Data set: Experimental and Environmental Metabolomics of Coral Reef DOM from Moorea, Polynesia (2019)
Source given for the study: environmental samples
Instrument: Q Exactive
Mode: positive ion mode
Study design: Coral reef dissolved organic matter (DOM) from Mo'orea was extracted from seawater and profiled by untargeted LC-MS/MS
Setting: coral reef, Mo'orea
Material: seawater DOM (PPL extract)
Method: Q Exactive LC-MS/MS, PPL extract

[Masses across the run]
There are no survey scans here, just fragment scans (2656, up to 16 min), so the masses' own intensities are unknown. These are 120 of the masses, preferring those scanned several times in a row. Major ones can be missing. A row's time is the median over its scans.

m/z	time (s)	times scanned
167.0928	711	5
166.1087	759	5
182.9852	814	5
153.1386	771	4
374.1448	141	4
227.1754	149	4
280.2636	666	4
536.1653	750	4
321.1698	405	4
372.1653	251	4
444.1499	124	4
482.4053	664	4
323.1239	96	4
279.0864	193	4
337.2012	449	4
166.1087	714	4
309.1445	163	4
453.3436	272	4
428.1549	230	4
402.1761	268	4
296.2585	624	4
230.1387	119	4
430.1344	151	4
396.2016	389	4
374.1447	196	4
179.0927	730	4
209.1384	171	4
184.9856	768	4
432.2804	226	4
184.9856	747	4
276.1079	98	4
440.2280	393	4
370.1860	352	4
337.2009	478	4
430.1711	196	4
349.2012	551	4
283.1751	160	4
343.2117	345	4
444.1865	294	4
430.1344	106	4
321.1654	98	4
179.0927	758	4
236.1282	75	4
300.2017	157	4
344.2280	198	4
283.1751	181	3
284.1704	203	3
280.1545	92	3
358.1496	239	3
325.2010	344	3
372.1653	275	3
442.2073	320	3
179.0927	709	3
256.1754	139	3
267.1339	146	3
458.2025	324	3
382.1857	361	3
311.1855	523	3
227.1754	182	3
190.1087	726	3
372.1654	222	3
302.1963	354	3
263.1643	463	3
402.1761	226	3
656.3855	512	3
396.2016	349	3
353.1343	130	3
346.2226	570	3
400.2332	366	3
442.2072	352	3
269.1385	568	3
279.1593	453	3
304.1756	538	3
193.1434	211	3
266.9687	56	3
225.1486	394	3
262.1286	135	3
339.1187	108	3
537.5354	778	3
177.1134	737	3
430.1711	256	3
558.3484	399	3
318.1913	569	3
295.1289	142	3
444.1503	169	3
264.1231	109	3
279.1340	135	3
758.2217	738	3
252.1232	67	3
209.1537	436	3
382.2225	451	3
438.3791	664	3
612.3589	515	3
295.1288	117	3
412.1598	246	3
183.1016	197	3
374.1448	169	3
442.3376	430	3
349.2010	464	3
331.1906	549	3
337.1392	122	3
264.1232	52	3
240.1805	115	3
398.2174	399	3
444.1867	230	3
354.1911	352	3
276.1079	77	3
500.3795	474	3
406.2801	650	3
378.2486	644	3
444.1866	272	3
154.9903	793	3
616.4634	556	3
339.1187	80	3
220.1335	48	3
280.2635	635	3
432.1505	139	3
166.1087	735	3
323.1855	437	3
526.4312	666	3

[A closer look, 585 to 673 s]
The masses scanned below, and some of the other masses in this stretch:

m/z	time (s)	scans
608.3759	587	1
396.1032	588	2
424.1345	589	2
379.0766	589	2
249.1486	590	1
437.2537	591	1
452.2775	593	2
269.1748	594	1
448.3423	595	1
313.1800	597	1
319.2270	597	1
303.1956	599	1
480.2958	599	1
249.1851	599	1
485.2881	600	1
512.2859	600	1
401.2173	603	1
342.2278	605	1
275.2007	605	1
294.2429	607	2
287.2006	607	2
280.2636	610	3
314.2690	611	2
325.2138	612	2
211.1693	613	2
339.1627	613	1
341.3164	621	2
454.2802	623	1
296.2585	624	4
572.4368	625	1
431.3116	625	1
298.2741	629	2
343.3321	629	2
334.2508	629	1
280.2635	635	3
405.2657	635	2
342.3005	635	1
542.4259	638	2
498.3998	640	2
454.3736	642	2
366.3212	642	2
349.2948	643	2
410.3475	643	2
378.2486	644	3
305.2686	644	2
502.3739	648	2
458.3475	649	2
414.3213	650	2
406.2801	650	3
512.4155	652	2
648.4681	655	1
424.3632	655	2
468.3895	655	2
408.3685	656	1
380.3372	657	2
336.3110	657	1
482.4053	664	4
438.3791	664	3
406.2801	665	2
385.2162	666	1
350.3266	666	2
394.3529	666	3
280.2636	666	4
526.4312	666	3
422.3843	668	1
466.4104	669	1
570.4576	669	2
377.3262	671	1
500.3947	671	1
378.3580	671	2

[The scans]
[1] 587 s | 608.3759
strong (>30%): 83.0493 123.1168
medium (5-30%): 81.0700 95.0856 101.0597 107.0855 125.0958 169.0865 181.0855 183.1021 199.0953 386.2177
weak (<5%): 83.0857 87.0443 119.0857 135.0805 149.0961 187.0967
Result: Small ions: 169.0865 C9H13O3+, 125.0958 C8H13O+, 123.1168 C9H15+, 107.0855 C8H11+, 101.0597 C5H9O2+, 95.0856 C7H11+, 83.0493 C5H7O+, 81.0700 C6H9+. No confident formula. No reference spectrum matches.

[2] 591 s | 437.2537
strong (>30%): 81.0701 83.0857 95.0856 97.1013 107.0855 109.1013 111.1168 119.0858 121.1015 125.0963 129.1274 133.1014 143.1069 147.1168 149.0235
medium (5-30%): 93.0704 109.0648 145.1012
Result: Ion C24H37O7+, likely [M+H]+ of C24H36O7; structure open.
Assigned peaks:
m/z 149.0235 C8H5O3+
m/z 147.1168 C11H15+
m/z 145.1012 C11H13+
m/z 143.1069 C8H15O2+
m/z 133.1014 C10H13+
m/z 129.1274 C8H17O+
m/z 125.0963 C8H13O+
m/z 121.1015 C9H13+
m/z 119.0858 C9H11+
m/z 111.1168 C8H15+
m/z 109.1013 C8H13+
m/z 109.0648 C7H9O+
m/z 107.0855 C8H11+
m/z 97.1013 C7H13+
m/z 95.0856 C7H11+
m/z 93.0704 C7H9+
m/z 83.0857 C6H11+
m/z 81.0701 C6H9+

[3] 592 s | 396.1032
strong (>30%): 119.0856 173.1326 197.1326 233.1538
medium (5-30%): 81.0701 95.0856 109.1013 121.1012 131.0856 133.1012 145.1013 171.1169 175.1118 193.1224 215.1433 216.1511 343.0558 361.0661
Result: Precursor loses H2O + NH3 to 361.0661. Small ions: 173.1326 C13H17+, 171.1169 C13H15+, 145.1013 C11H13+, 133.1012 C10H13+, 131.0856 C10H11+, 121.1012 C9H13+, 119.0856 C9H11+, 109.1013 C8H13+, 95.0856 C7H11+, 81.0701 C6H9+. Formula candidates: C19H23ClNO4S+ 0.18. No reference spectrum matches.

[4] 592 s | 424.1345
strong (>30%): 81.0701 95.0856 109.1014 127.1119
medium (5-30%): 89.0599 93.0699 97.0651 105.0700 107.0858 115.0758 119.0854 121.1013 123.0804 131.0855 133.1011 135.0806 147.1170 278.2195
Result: Small ions: 147.1170 C11H15+, 135.0806 C9H11O+, 133.1011 C10H13+, 131.0855 C10H11+, 127.1119 C8H15O+, 123.0804 C8H11O+, 121.1013 C9H13+, 119.0854 C9H11+, 115.0758 C6H11O2+, 109.1014 C8H13+, 107.0858 C8H11+, 105.0700 C8H9+, 97.0651 C6H9O+, 95.0856 C7H11+, 93.0699 C7H9+, 89.0599 C4H9O2+, 81.0701 C6H9+. Formula candidates: C30H18NO2+ 0.17. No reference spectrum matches.

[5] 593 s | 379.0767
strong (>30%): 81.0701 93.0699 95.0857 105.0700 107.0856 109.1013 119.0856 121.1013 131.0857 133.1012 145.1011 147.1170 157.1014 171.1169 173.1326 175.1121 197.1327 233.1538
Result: Small ions: 173.1326 C13H17+, 171.1169 C13H15+, 157.1014 C12H13+, 147.1170 C11H15+, 145.1011 C11H13+, 133.1012 C10H13+, 131.0857 C10H11+, 121.1013 C9H13+, 119.0856 C9H11+, 109.1013 C8H13+, 107.0856 C8H11+, 105.0700 C8H9+, 95.0857 C7H11+, 93.0699 C7H9+, 81.0701 C6H9+. No confident formula. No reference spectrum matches.

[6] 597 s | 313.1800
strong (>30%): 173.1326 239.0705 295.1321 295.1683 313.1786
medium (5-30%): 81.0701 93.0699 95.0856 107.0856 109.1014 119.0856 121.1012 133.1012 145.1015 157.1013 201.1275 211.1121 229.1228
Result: Ion formula C20H25O3+; adduct and structure open.
Assigned peaks:
m/z 313.1786 C20H25O3+ (precursor)
m/z 229.1228 C15H17O2+ (loss of C5H8O)
m/z 211.1121 C15H15O+ (loss of C5H10O2)
m/z 201.1275 C14H17O+ (loss of C6H8O2)
m/z 173.1326 C13H17+ (loss of C7H8O3)
m/z 157.1013 C12H13+ (loss of C8H12O3)
m/z 145.1015 C11H13+ (loss of C9H12O3)
m/z 133.1012 C10H13+ (loss of C10H12O3)
m/z 121.1012 C9H13+ (loss of C11H12O3)
m/z 119.0856 C9H11+ (loss of C11H14O3)
m/z 109.1014 C8H13+
m/z 107.0856 C8H11+
m/z 95.0856 C7H11+
m/z 93.0699 C7H9+
m/z 81.0701 C6H9+

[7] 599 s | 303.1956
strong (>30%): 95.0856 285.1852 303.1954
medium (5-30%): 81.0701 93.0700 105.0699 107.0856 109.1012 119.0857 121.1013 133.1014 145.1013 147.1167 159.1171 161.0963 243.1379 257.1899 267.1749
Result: Ion formula C19H27O3+; adduct and structure open.
Assigned peaks:
m/z 303.1954 C19H27O3+ (precursor)
m/z 285.1852 C19H25O2+ (loss of H2O)
m/z 267.1749 C19H23O+ (loss of 2 H2O)
m/z 257.1899 C18H25O+ (loss of CH2O2)
m/z 243.1379 C16H19O2+ (loss of C3H8O)
m/z 161.0963 C11H13O+ (loss of C8H14O2)
m/z 159.1171 C12H15+ (loss of C7H12O3)
m/z 147.1167 C11H15+ (loss of C8H12O3)
m/z 145.1013 C11H13+ (loss of C8H14O3)
m/z 133.1014 C10H13+ (loss of C9H14O3)
m/z 121.1013 C9H13+ (loss of C10H14O3)
m/z 119.0857 C9H11+ (loss of C10H16O3)
m/z 109.1012 C8H13+ (loss of C11H14O3)
m/z 107.0856 C8H11+ (loss of C11H16O3)
m/z 105.0699 C8H9+ (loss of C11H18O3)
m/z 95.0856 C7H11+
m/z 93.0700 C7H9+
m/z 81.0701 C6H9+

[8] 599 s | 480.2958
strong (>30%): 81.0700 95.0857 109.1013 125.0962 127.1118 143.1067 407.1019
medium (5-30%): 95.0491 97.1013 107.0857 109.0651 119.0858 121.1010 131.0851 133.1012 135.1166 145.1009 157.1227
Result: Ion formula C26H42NO7+; adduct and structure open.
Assigned peaks:
m/z 157.1227 C9H17O2+
m/z 145.1009 C11H13+
m/z 143.1067 C8H15O2+
m/z 135.1166 C10H15+
m/z 133.1012 C10H13+
m/z 131.0851 C10H11+
m/z 127.1118 C8H15O+
m/z 125.0962 C8H13O+
m/z 121.1010 C9H13+
m/z 119.0858 C9H11+
m/z 109.1013 C8H13+
m/z 109.0651 C7H9O+
m/z 107.0857 C8H11+
m/z 97.1013 C7H13+
m/z 95.0857 C7H11+
m/z 95.0491 C6H7O+
m/z 81.0700 C6H9+

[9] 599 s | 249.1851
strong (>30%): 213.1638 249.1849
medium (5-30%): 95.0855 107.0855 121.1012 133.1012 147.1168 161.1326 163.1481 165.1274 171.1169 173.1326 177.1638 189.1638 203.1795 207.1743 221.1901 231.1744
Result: Ion formula C16H25O2+; adduct and structure open.
Assigned peaks:
m/z 249.1849 C16H25O2+ (precursor)
m/z 231.1744 C16H23O+ (loss of H2O)
m/z 221.1901 C15H25O+ (loss of CO)
m/z 213.1638 C16H21+ (loss of 2 H2O)
m/z 207.1743 C14H23O+ (loss of C2H2O)
m/z 203.1795 C15H23+ (loss of CH2O2)
m/z 189.1638 C14H21+ (loss of C2H4O2)
m/z 177.1638 C13H21+ (loss of C3H4O2)
m/z 173.1326 C13H17+ (loss of C3H8O2)
m/z 171.1169 C13H15+
m/z 165.1274 C11H17O+ (loss of C5H8O)
m/z 163.1481 C12H19+ (loss of C4H6O2)
m/z 161.1326 C12H17+ (loss of C4H8O2)
m/z 147.1168 C11H15+ (loss of C5H10O2)
m/z 133.1012 C10H13+ (loss of C6H12O2)
m/z 121.1012 C9H13+ (loss of C7H12O2)
m/z 107.0855 C8H11+ (loss of C8H14O2)
m/z 95.0855 C7H11+ (loss of C9H14O2)

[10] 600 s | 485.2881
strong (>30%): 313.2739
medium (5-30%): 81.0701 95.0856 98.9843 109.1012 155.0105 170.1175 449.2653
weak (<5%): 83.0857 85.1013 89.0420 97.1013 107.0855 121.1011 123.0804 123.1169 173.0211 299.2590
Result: A weak lead: LPG 16:0, C22H45O9P, [M+H]+.
Assigned peaks:
m/z 449.2653 C22H42O7P+ (loss of 2 H2O)
m/z 313.2739 C19H37O3+ (loss of C3H9O6P)
m/z 155.0105 C3H8O5P+
m/z 109.1012 C8H13+
m/z 98.9843 H4O4P+
m/z 95.0856 C7H11+
m/z 85.1013 C6H13+
m/z 83.0857 C6H11+
m/z 81.0701 C6H9+

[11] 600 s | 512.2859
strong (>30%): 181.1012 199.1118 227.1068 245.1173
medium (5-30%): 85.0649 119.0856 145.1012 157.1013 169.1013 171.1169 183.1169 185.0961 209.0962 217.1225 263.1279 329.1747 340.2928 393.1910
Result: Ion C26H42NO9+, likely [M+NH4]+ of C26H38O9; structure open.
Assigned peaks:
m/z 393.1910 C21H29O7+ (loss of C5H13NO2)
m/z 263.1279 C15H19O4+
m/z 245.1173 C15H17O3+
m/z 227.1068 C15H15O2+
m/z 217.1225 C14H17O2+
m/z 209.0962 C15H13O+
m/z 199.1118 C14H15O+
m/z 185.0961 C13H13O+
m/z 183.1169 C14H15+
m/z 181.1012 C14H13+
m/z 171.1169 C13H15+
m/z 169.1013 C13H13+
m/z 157.1013 C12H13+
m/z 145.1012 C11H13+
m/z 119.0856 C9H11+
m/z 85.0649 C5H9O+

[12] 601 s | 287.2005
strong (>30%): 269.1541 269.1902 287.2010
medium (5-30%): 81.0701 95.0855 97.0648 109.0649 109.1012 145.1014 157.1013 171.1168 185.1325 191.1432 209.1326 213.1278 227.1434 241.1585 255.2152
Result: Ion formula C19H27O2+; adduct and structure open.
Assigned peaks:
m/z 287.2010 C19H27O2+ (precursor)
m/z 269.1902 C19H25O+ (loss of H2O)
m/z 241.1585 C17H21O+ (loss of C2H6O)
m/z 227.1434 C16H19O+ (loss of C3H8O)
m/z 213.1278 C15H17O+ (loss of C4H10O)
m/z 209.1326 C16H17+
m/z 191.1432 C13H19O+ (loss of C6H8O)
m/z 185.1325 C14H17+ (loss of C5H10O2)
m/z 171.1168 C13H15+ (loss of C6H12O2)
m/z 157.1013 C12H13+ (loss of C7H14O2)
m/z 145.1014 C11H13+ (loss of C8H14O2)
m/z 109.1012 C8H13+ (loss of C11H14O2)
m/z 109.0649 C7H9O+ (loss of C12H18O)
m/z 97.0648 C6H9O+ (loss of C13H18O)
m/z 95.0855 C7H11+ (loss of C12H16O2)
m/z 81.0701 C6H9+

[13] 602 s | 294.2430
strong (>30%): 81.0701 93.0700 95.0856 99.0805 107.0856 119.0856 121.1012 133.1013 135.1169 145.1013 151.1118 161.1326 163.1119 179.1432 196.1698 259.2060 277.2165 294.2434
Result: Ion formula C18H32NO2+; adduct and structure open.
Assigned peaks:
m/z 294.2434 C18H32NO2+ (precursor)
m/z 277.2165 C18H29O2+ (loss of NH3)
m/z 259.2060 C18H27O+ (loss of H2O + NH3)
m/z 196.1698 C12H22NO+ (loss of C6H10O)
m/z 179.1432 C12H19O+ (loss of C6H13NO)
m/z 163.1119 C11H15O+ (loss of C7H17NO)
m/z 161.1326 C12H17+ (loss of C6H15NO2)
m/z 151.1118 C10H15O+ (loss of C8H17NO)
m/z 145.1013 C11H13+
m/z 135.1169 C10H15+ (loss of C8H17NO2)
m/z 133.1013 C10H13+ (loss of C8H19NO2)
m/z 121.1012 C9H13+ (loss of C9H19NO2)
m/z 119.0856 C9H11+ (loss of C9H21NO2)
m/z 107.0856 C8H11+ (loss of C10H21NO2)
m/z 99.0805 C6H11O+ (loss of C12H21NO)
m/z 95.0856 C7H11+ (loss of C11H21NO2)
m/z 93.0700 C7H9+
m/z 81.0701 C6H9+

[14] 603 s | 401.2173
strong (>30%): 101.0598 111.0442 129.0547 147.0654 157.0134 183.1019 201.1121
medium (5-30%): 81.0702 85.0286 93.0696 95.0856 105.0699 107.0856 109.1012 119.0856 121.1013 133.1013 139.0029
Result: Tentative composition C20H33O8+.
Assigned peaks:
m/z 201.1121 C10H17O4+
m/z 183.1019 C10H15O3+
m/z 157.0134 C6H5O5+
m/z 147.0654 C6H11O4+
m/z 133.1013 C10H13+
m/z 129.0547 C6H9O3+
m/z 121.1013 C9H13+
m/z 119.0856 C9H11+
m/z 111.0442 C6H7O2+
m/z 109.1012 C8H13+
m/z 107.0856 C8H11+
m/z 105.0699 C8H9+
m/z 101.0598 C5H9O2+
m/z 95.0856 C7H11+
m/z 93.0696 C7H9+
m/z 85.0286 C4H5O2+
m/z 81.0702 C6H9+

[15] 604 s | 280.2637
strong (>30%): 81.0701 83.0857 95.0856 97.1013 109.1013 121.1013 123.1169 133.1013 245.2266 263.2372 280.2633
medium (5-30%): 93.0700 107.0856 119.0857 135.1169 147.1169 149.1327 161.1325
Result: Ion formula C18H34NO+; adduct and structure open. Class: Fatty Acyls.
Assigned peaks:
m/z 280.2633 C18H34NO+ (precursor)
m/z 263.2372 C18H31O+ (loss of NH3)
m/z 245.2266 C18H29+ (loss of H2O + NH3)
m/z 149.1327 C11H17+ (loss of C7H17NO)
m/z 147.1169 C11H15+
m/z 135.1169 C10H15+ (loss of C8H19NO)
m/z 133.1013 C10H13+
m/z 123.1169 C9H15+ (loss of C9H19NO)
m/z 121.1013 C9H13+ (loss of C9H21NO)
m/z 119.0857 C9H11+
m/z 109.1013 C8H13+ (loss of C10H21NO)
m/z 107.0856 C8H11+ (loss of C10H23NO)
m/z 97.1013 C7H13+ (loss of C11H21NO)
m/z 95.0856 C7H11+ (loss of C11H23NO)
m/z 93.0700 C7H9+ (loss of C11H25NO)
m/z 83.0857 C6H11+ (loss of C12H23NO)
m/z 81.0701 C6H9+ (loss of C12H25NO)

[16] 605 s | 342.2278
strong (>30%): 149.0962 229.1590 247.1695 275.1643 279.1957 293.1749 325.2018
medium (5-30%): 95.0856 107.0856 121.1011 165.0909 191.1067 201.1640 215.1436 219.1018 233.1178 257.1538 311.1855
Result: Ion C18H32NO5+, likely [M+NH4]+ of C18H28O5; structure open.
Assigned peaks:
m/z 325.2018 C18H29O5+ (loss of NH3)
m/z 311.1855 C17H27O5+ (loss of CH5N)
m/z 293.1749 C17H25O4+
m/z 279.1957 C17H27O3+ (loss of CH5NO2)
m/z 275.1643 C17H23O3+
m/z 257.1538 C17H21O2+
m/z 247.1695 C16H23O2+
m/z 229.1590 C16H21O+
m/z 215.1436 C15H19O+
m/z 201.1640 C15H21+
m/z 165.0909 C10H13O2+ (loss of C8H19NO3)
m/z 149.0962 C10H13O+ (loss of C8H19NO4)
m/z 121.1011 C9H13+
m/z 107.0856 C8H11+
m/z 95.0856 C7H11+

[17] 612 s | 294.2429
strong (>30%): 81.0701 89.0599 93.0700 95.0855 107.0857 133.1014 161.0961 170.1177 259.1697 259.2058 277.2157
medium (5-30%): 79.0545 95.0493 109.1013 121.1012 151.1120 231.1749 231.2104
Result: Ion formula C18H32NO2+; adduct and structure open.
Assigned peaks:
m/z 277.2157 C18H29O2+ (loss of NH3)
m/z 259.2058 C18H27O+ (loss of H2O + NH3)
m/z 231.2104 C17H27+ (loss of CH5NO2)
m/z 231.1749 C16H23O+
m/z 170.1177 C9H16NO2+ (loss of C9H16)
m/z 161.0961 C11H13O+
m/z 151.1120 C10H15O+ (loss of C8H17NO)
m/z 133.1014 C10H13+ (loss of C8H19NO2)
m/z 121.1012 C9H13+ (loss of C9H19NO2)
m/z 109.1013 C8H13+ (loss of C10H19NO2)
m/z 107.0857 C8H11+ (loss of C10H21NO2)
m/z 95.0855 C7H11+ (loss of C11H21NO2)
m/z 95.0493 C6H7O+ (loss of C12H25NO)
m/z 93.0700 C7H9+
m/z 81.0701 C6H9+
m/z 79.0545 C6H7+

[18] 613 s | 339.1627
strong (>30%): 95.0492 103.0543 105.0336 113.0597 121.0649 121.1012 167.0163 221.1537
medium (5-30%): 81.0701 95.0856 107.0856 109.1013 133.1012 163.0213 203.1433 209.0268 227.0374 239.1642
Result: Formula candidates: C18H27O4S+ 0.87. The first would be C18H26O4S as [M+H]+. If C18H27O4S+: assigned ions: 239.1642 C14H23O3+, 227.0374 C10H11O4S+, 221.1537 C14H21O2+, 209.0268 C10H9O3S+, 203.1433 C14H19O+, 167.0163 C8H7O2S+, 163.0213 C9H7OS+, 133.1012 C10H13+, 121.1012 C9H13+, 121.0649 C8H9O+, 113.0597 C6H9O2+, 109.1013 C8H13+, 107.0856 C8H11+, 105.0336 C7H5O+, 103.0543 C8H7+, 95.0856 C7H11+, 95.0492 C6H7O+, 81.0701 C6H9+. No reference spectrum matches.

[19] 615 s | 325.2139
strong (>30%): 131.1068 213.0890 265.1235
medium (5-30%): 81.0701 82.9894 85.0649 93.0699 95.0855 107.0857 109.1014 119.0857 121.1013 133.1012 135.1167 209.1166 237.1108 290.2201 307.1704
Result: Small ions: 135.1167 C10H15+, 133.1012 C10H13+, 131.1068 C7H15O2+, 121.1013 C9H13+, 119.0857 C9H11+, 109.1014 C8H13+, 107.0857 C8H11+, 95.0855 C7H11+, 93.0699 C7H9+, 85.0649 C5H9O+, 81.0701 C6H9+. No confident formula. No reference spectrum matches.

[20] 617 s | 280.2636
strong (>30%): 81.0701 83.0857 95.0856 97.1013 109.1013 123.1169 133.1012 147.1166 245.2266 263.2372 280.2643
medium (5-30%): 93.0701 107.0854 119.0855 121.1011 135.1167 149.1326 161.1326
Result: Likely the lipid FA 18:2 amide (C18H33NO, [M+H]+).
Assigned peaks:
m/z 280.2643 C18H34NO+ (precursor)
m/z 263.2372 C18H31O+ (loss of NH3)
m/z 245.2266 C18H29+ (loss of H2O + NH3)
m/z 149.1326 C11H17+ (loss of C7H17NO)
m/z 147.1166 C11H15+
m/z 135.1167 C10H15+ (loss of C8H19NO)
m/z 133.1012 C10H13+
m/z 123.1169 C9H15+ (loss of C9H19NO)
m/z 121.1011 C9H13+ (loss of C9H21NO)
m/z 119.0855 C9H11+
m/z 109.1013 C8H13+ (loss of C10H21NO)
m/z 107.0854 C8H11+ (loss of C10H23NO)
m/z 97.1013 C7H13+ (loss of C11H21NO)
m/z 95.0856 C7H11+ (loss of C11H23NO)
m/z 93.0701 C7H9+ (loss of C11H25NO)
m/z 83.0857 C6H11+ (loss of C12H23NO)
m/z 81.0701 C6H9+ (loss of C12H25NO)

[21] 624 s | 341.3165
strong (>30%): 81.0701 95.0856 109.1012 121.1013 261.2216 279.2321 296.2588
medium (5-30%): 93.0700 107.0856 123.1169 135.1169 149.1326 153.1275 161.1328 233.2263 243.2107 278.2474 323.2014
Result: Tentative composition C20H41N2O2+. Another ion of the same compound would help confirm this.
Assigned peaks:
m/z 296.2588 C18H34NO2+ (loss of C2H7N)
m/z 278.2474 C18H32NO+
m/z 233.2263 C17H29+
m/z 161.1328 C12H17+
m/z 153.1275 C10H17O+ (loss of C10H24N2O)
m/z 149.1326 C11H17+
m/z 135.1169 C10H15+
m/z 123.1169 C9H15+
m/z 121.1013 C9H13+
m/z 109.1012 C8H13+
m/z 107.0856 C8H11+
m/z 95.0856 C7H11+
m/z 93.0700 C7H9+
m/z 81.0701 C6H9+

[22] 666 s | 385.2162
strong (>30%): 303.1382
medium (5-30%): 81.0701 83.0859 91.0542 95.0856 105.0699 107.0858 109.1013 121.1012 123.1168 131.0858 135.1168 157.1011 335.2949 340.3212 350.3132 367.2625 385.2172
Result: Formula candidates: C27H29O2+ 0.59. If C27H29O2+: assigned product ions: 303.1382 C21H19O2+, 157.1011 C12H13+, 135.1168 C10H15+, 131.0858 C10H11+, 123.1168 C9H15+, 121.1012 C9H13+, 109.1013 C8H13+, 107.0858 C8H11+, 105.0699 C8H9+, 95.0856 C7H11+, 91.0542 C7H7+, 83.0859 C6H11+, 81.0701 C6H9+. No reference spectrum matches.

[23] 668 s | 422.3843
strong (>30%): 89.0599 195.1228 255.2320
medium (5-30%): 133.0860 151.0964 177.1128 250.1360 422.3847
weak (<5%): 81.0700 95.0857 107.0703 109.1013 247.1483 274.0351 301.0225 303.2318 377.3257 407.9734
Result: Ion C23H52NO5+, likely [M+NH4]+ of C23H48O5; structure open.
Assigned peaks:
m/z 422.3847 C23H52NO5+ (precursor)
m/z 195.1228 C8H19O5+
m/z 151.0964 C6H15O4+
m/z 107.0703 C4H11O3+
m/z 95.0857 C7H11+

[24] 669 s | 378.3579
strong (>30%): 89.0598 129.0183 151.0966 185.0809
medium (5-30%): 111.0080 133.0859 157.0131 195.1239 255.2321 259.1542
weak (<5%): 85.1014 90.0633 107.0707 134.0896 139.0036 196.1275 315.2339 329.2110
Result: Tentative composition C21H48NO4+.

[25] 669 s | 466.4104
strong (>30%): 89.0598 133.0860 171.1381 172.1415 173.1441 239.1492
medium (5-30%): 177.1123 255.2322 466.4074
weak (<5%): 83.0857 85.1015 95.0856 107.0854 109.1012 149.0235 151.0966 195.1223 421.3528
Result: Ion C25H56NO6+, likely [M+NH4]+ of C25H52O6; structure open. Class: Organooxygen compounds. This scan alone may not settle the call.
Chance of each structure for C25H52O6 [M+NH4]+:
CCCCCCCCCCCCOCCOCCOCC(C)OCC(C)OCC(C)O (in silico), p=0.09
CCCCCCCCCCCCOCC(C)OCC(C)OCC(C)OCCOCCO, p=0.05
something else, p=0.86
Assigned peaks:
m/z 466.4074 C25H56NO6+ (precursor)
m/z 255.2322 C16H31O2+
m/z 239.1492 C10H23O6+
m/z 171.1381 C10H19O2+

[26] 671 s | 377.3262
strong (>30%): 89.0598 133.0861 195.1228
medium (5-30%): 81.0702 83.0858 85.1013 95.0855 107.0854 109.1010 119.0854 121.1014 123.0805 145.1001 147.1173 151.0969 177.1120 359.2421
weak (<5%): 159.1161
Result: Tentatively 2-[2-[2-(2-tridecoxyethoxy)ethoxy]ethoxy]ethanol, CCCCCCCCCCCCCOCCOCCOCCOCCO or a related isomer (C21H44O5, [M+H]+). Class: Organooxygen compounds.
Assigned peaks:
m/z 195.1228 C8H19O5+ (loss of C13H26)
m/z 159.1161 C12H15+
m/z 151.0969 C6H15O4+
m/z 147.1173 C11H15+
m/z 123.0805 C8H11O+
m/z 121.1014 C9H13+
m/z 119.0854 C9H11+
m/z 109.1010 C8H13+
m/z 107.0854 C8H11+
m/z 95.0855 C7H11+
m/z 85.1013 C6H13+
m/z 83.0858 C6H11+
m/z 81.0702 C6H9+

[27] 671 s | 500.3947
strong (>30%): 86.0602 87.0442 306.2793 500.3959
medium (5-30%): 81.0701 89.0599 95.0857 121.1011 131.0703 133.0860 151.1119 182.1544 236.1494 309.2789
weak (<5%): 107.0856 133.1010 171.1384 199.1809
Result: Ion formula C28H54NO6+; adduct and structure open. This scan alone may not settle the call.
Assigned peaks:
m/z 500.3959 C28H54NO6+ (precursor)
m/z 309.2789 C20H37O2+ (loss of C8H17NO4)
m/z 306.2793 C20H36NO+ (loss of C8H18O5)
m/z 236.1494 C10H22NO5+
m/z 182.1544 C11H20NO+
m/z 151.1119 C10H15O+
m/z 133.1010 C10H13+
m/z 131.0703 C6H11O3+
m/z 121.1011 C9H13+
m/z 107.0856 C8H11+
m/z 95.0857 C7H11+
m/z 87.0442 C4H7O2+
m/z 81.0701 C6H9+

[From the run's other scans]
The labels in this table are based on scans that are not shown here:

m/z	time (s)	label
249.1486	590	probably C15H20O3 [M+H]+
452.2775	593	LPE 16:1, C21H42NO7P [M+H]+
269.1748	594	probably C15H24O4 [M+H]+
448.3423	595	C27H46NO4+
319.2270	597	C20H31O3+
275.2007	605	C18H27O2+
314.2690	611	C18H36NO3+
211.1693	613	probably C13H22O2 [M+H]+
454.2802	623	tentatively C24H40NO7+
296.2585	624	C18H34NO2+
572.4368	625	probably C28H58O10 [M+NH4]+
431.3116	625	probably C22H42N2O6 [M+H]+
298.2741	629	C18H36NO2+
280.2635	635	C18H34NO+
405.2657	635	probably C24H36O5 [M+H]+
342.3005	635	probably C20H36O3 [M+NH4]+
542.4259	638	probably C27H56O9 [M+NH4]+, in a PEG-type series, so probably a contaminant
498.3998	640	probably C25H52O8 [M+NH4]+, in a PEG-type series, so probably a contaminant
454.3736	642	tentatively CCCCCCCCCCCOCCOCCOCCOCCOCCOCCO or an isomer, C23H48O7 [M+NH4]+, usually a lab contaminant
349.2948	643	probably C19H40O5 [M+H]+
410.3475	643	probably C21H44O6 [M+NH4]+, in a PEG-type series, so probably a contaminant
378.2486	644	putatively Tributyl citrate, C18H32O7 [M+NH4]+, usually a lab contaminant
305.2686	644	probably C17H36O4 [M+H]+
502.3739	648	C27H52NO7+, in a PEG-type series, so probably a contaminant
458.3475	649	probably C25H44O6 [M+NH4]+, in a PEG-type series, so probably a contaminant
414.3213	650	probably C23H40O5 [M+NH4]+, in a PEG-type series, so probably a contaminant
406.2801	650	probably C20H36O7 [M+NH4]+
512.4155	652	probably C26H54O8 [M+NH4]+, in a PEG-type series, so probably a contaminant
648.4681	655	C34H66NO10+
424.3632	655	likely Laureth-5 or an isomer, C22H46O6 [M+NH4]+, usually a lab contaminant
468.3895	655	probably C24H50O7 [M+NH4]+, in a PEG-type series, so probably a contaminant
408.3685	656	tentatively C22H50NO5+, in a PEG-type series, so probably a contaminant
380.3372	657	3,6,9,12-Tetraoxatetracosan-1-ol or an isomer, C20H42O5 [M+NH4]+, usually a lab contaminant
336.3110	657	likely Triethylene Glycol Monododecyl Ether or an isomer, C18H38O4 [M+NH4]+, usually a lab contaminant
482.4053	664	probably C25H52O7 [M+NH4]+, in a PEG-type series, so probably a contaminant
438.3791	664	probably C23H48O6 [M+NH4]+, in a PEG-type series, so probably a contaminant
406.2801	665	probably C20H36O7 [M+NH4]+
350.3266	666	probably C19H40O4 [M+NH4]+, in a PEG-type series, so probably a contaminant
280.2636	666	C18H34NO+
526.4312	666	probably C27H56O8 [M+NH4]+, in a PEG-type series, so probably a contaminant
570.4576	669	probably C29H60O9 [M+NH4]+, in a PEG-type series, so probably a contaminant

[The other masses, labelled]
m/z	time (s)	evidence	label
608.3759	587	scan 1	unassigned
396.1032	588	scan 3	unassigned
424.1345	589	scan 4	unassigned
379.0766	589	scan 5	unassigned
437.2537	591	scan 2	probably C24H36O7 [M+H]+
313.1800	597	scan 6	C20H25O3+
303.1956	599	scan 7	C19H27O3+
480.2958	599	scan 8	C26H42NO7+
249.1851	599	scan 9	C16H25O2+
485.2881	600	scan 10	tentatively LPG 16:0, C22H45O9P [M+H]+
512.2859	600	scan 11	probably C26H38O9 [M+NH4]+
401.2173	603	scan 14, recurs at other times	tentatively C20H33O8+ (perhaps background, or a peak's tail)
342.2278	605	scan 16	probably C18H28O5 [M+NH4]+
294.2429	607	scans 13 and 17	C18H32NO2+
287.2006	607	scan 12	C19H27O2+
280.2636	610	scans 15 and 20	likely FA 18:2 amide, C18H33NO [M+H]+
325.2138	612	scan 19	unassigned
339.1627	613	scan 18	unassigned
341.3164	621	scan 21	tentatively C20H41N2O2+
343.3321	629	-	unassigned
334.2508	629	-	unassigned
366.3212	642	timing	probably [M+NH4]+ of the molecule that gives 349.2948 (C19H40O5)
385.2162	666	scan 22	unassigned
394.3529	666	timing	probably [M+NH4]+ of the molecule that gives 377.3262 (C21H44O5), usually a lab contaminant
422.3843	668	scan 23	probably C23H48O5 [M+NH4]+
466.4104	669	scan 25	probably C25H52O6 [M+NH4]+
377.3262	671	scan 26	tentatively 2-[2-[2-(2-tridecoxyethoxy)ethoxy]ethoxy]ethanol or an isomer, C21H44O5 [M+H]+, usually a lab contaminant
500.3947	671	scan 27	probably C28H54NO6+
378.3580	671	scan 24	tentatively C21H48NO4+

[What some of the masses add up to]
- At 643 s, 2 masses probably come from one molecule, C19H40O5: 349.2948 [M+H]+ and 366.3212 [M+NH4]+.
- At 671 s, 2 masses probably come from one molecule, tentatively 2-[2-[2-(2-tridecoxyethoxy)ethoxy]ethoxy]ethanol or an isomer (C21H44O5), usually a lab contaminant: 377.3262 [M+H]+ and 394.3529 [M+NH4]+.